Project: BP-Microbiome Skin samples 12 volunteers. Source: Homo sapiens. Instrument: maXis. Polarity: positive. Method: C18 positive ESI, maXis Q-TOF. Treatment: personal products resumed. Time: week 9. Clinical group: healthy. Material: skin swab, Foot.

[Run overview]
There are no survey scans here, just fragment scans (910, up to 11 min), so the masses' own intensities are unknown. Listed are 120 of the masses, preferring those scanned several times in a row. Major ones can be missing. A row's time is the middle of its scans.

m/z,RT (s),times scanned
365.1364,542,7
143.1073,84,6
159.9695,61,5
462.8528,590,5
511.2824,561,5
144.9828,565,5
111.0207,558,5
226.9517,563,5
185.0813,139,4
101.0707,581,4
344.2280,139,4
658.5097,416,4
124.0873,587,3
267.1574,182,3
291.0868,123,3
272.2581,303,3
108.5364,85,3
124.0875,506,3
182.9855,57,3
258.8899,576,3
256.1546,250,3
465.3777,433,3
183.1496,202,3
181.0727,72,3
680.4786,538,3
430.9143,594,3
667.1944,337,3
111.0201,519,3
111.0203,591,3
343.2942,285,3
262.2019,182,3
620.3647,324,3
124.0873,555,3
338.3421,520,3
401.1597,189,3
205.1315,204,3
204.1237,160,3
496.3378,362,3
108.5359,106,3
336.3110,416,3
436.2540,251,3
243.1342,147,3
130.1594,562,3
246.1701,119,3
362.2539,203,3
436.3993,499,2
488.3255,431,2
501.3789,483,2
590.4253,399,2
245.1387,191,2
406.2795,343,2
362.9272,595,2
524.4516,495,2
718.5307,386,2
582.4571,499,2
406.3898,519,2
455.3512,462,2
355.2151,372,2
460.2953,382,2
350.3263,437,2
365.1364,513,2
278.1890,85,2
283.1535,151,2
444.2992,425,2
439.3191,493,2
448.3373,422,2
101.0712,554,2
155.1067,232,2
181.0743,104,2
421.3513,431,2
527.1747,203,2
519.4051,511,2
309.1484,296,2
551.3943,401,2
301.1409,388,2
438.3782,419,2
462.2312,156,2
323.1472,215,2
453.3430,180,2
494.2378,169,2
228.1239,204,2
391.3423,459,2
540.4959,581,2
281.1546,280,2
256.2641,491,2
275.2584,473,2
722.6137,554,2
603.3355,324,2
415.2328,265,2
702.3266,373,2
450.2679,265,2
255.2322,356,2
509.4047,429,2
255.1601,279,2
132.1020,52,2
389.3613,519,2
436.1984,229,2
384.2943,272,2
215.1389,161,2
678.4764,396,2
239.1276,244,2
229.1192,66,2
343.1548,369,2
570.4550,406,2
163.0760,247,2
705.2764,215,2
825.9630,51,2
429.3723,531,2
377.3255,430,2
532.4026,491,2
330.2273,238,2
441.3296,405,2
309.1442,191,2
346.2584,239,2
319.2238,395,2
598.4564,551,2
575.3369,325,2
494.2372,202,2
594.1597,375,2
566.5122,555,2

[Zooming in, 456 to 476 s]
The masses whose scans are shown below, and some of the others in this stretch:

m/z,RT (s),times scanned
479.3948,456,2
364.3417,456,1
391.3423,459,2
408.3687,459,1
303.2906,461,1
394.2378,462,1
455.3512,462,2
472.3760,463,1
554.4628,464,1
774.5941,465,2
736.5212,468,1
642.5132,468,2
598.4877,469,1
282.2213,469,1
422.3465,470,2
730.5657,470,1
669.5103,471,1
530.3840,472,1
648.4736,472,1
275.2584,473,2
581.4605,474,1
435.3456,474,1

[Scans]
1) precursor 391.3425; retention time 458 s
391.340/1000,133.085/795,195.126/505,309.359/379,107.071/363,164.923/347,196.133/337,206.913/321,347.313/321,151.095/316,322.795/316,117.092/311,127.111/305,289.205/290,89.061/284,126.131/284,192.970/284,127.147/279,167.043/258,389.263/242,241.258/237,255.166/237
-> Tentative composition C22H47O5+. This scan alone may not settle the call. Much of the strong signal is not assigned to this ion.

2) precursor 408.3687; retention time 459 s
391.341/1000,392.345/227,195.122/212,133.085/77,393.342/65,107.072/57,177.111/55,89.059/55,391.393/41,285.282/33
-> Tentatively 2-[2-[2-(2-tetradecoxyethoxy)ethoxy]ethoxy]ethanol, CCCCCCCCCCCCCCOCCOCCOCCOCCO or a related isomer (C22H46O5, [M+NH4]+). Class: Organooxygen compounds.
Assigned peaks: 195.122 C8H19O5+; 391.341 C22H47O5+ (NH3 lost)

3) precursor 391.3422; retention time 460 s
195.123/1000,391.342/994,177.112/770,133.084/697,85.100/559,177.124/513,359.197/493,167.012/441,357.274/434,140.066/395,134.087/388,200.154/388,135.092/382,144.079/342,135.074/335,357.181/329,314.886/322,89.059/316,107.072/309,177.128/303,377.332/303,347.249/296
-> Appears at about the same time as scan 2, and together they fit one molecule, C22H46O5, as [M+NH4]+ there and [M+H]+ here. That would make the ion C22H47O5+.

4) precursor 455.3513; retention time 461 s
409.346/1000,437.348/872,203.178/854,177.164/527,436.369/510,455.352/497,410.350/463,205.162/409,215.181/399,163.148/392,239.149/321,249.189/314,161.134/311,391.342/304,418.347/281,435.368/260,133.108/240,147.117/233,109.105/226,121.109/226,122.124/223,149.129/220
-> Composition C30H47O3+; not identified further. Much of the strong signal is not assigned to this ion.

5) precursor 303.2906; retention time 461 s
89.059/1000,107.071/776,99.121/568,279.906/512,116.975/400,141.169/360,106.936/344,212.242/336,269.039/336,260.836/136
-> Tentative composition C18H39O3+. This ion alone may not settle the call.

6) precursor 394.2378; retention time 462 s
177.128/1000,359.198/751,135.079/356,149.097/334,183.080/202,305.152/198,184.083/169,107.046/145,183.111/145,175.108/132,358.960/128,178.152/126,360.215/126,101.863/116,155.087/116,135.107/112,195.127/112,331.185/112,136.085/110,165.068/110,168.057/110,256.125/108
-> Tentatively Etofenprox, CCOc1ccc(C(C)(C)COCc2cccc(Oc3ccccc3)c2)cc1 (C25H28O3, [M+NH4]+). Class: Benzene and substituted derivatives.
Chance of each structure for C25H28O3 [M+NH4]+: Etofenprox, CCOc1ccc(C(C)(C)COCc2cccc(Oc3ccccc3)c2)cc1 (0.62); something else (0.38)
Assigned peaks: 135.079 C9H11O+; 149.097 C10H13O+; 155.087 C12H11+; 165.068 C13H9+; 177.128 C12H17O+; 183.080 C13H11O+; 305.152 C21H21O2+ (C4H11NO lost); 359.198 C25H27O2+ (H2O + NH3 lost)

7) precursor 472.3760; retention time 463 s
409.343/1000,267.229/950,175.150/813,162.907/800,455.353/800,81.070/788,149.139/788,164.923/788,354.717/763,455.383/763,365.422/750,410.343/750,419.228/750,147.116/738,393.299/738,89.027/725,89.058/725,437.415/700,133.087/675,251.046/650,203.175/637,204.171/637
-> Tentative composition C30H50NO3+. This ion alone may not settle the call. Much of the strong signal is not assigned to this ion.

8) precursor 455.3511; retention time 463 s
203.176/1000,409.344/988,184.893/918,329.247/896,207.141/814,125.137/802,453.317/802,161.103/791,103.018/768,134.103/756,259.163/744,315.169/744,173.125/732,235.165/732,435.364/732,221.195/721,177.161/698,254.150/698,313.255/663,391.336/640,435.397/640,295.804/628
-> Tentative composition C30H47O3+. Much of the strong signal is not assigned to this ion.

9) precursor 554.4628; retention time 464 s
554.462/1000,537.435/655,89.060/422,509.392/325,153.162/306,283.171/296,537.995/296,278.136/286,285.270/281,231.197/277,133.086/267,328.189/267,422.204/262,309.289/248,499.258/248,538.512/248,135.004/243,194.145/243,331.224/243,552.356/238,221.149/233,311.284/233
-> Composition C29H64NO8+; not identified further. This scan alone may not settle the call. Much of the strong signal is not assigned to this ion.

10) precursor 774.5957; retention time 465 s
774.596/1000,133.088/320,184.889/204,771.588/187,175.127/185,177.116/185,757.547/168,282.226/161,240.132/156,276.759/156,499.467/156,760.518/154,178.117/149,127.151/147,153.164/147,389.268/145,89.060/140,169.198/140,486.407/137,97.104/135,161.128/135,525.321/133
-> Tentative composition C39H84NO13+. This scan alone may not settle the call.

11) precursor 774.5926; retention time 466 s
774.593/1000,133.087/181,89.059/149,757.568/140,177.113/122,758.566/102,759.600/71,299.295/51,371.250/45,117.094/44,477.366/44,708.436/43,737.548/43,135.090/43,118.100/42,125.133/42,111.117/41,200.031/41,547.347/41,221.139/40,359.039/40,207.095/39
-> Tentative composition C39H84NO13+.

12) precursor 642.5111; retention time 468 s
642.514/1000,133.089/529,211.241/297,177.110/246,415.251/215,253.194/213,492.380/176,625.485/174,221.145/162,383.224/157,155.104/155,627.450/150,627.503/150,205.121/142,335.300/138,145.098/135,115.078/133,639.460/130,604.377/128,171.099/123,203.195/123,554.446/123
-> Composition C33H72NO10+; not identified further. This scan alone may not settle the call.

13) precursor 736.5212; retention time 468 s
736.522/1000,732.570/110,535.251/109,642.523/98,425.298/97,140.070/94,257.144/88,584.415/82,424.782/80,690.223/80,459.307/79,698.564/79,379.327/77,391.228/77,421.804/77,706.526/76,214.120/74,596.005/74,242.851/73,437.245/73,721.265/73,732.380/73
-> Composition C36H75NNaO12+; not identified further. This ion alone may not settle the call.

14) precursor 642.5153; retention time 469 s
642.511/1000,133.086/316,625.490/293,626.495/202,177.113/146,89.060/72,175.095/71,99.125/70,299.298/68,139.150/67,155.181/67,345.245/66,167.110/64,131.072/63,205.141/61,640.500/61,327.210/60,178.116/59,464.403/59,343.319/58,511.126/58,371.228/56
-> Tentative composition C33H72NO10+.

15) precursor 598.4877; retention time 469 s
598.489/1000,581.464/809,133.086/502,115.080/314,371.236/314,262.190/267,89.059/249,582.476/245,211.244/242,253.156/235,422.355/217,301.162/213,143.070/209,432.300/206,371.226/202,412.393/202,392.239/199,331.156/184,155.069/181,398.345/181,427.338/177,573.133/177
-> Tentative composition C31H68NO9+. This scan alone may not settle the call.

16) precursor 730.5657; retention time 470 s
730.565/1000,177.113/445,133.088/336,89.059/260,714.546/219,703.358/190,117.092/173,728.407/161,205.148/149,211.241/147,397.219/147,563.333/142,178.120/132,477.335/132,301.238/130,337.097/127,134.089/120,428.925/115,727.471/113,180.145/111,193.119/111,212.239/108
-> Tentative composition C37H80NO12+. This scan alone may not settle the call.

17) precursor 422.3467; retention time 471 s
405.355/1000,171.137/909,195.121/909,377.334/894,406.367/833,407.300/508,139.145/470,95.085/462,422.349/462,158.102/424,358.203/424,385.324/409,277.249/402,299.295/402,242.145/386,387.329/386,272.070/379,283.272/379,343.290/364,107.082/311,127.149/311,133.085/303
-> Tentative composition C22H48NO6+. The call may need more than this one scan. Much of the strong signal is not assigned to this ion.

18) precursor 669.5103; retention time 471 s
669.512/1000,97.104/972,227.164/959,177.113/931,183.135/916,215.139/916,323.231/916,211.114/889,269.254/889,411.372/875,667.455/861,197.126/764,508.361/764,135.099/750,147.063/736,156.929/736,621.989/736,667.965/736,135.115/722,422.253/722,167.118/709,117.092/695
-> Tentative composition C35H73O11+. This ion alone may not settle the call. Much of the strong signal is not assigned to this ion.

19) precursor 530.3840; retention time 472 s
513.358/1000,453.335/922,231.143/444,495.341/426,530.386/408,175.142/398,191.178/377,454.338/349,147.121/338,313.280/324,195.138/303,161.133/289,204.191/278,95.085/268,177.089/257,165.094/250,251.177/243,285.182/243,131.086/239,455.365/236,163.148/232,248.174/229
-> Tentative composition C32H52NO5+.

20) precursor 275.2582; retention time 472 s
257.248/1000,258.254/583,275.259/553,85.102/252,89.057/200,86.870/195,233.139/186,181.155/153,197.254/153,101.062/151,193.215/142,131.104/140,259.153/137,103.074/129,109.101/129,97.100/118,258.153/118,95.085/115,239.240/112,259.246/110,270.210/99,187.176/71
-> Tentative composition C16H35O3+.
Assigned peaks: 85.102 C6H13+ (C10H22O3 lost); 95.085 C7H11+; 97.100 C7H13+; 103.074 C5H11O2+ (C11H24O lost); 109.101 C8H13+; 257.248 C16H33O2+ (H2O lost); 275.259 precursor

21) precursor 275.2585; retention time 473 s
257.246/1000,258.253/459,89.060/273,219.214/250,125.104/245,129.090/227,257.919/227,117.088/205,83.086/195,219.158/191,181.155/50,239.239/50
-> Likely formula C16H34O3 ([M+H]+, ion C16H35O3+). This scan alone may not settle the call.
Assigned peaks: 83.086 C6H11+; 129.090 C7H13O2+; 257.246 C16H33O2+ (H2O lost)

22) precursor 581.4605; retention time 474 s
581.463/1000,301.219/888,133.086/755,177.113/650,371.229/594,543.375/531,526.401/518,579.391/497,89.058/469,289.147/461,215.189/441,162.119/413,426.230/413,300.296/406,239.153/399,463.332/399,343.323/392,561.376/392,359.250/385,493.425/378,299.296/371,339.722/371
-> Tentative composition C31H65O9+. This scan alone may not settle the call. Much of the strong signal is not assigned to this ion.

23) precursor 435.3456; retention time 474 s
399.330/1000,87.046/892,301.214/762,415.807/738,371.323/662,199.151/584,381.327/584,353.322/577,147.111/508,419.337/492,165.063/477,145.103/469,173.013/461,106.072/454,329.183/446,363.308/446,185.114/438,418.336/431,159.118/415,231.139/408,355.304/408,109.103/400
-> Tentative composition C27H47O4+. Much of the strong signal is not assigned to this ion.

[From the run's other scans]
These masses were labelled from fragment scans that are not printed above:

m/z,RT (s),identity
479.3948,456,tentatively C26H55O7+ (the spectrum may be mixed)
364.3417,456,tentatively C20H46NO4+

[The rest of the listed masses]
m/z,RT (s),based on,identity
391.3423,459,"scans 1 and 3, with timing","probably [M+H]+ of the molecule that gives 408.3687 (C22H46O5), usually a lab contaminant"
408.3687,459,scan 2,"tentatively 2-[2-[2-(2-tetradecoxyethoxy)ethoxy]ethoxy]ethanol or an isomer, C22H46O5 [M+NH4]+, usually a lab contaminant"
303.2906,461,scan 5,tentatively C18H39O3+
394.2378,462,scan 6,"tentatively Etofenprox, C25H28O3 [M+NH4]+"
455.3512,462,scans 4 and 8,probably C30H47O3+ (the spectrum may be mixed)
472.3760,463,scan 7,tentatively C30H50NO3+ (the spectrum may be mixed)
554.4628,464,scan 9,probably C29H64NO8+ (the spectrum may be mixed)
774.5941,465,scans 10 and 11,tentatively C39H84NO13+
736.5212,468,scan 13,probably C36H75NNaO12+
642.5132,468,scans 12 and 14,probably C33H72NO10+
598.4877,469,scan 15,tentatively C31H68NO9+
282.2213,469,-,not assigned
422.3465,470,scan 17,tentatively C22H48NO6+ (the spectrum may be mixed)
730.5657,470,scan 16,tentatively C37H80NO12+
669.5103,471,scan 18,tentatively C35H73O11+ (the spectrum may be mixed)
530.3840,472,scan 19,tentatively C32H52NO5+
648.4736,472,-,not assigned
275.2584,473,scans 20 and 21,probably C16H34O3 [M+H]+
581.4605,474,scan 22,tentatively C31H65O9+ (the spectrum may be mixed)
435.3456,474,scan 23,tentatively C27H47O4+ (the spectrum may be mixed)

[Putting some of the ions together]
- At 459 s, 2 masses probably come from one molecule, tentatively 2-[2-[2-(2-tetradecoxyethoxy)ethoxy]ethoxy]ethanol or an isomer (C22H46O5), usually a lab contaminant: 408.3687 [M+NH4]+ and 391.3423 [M+H]+.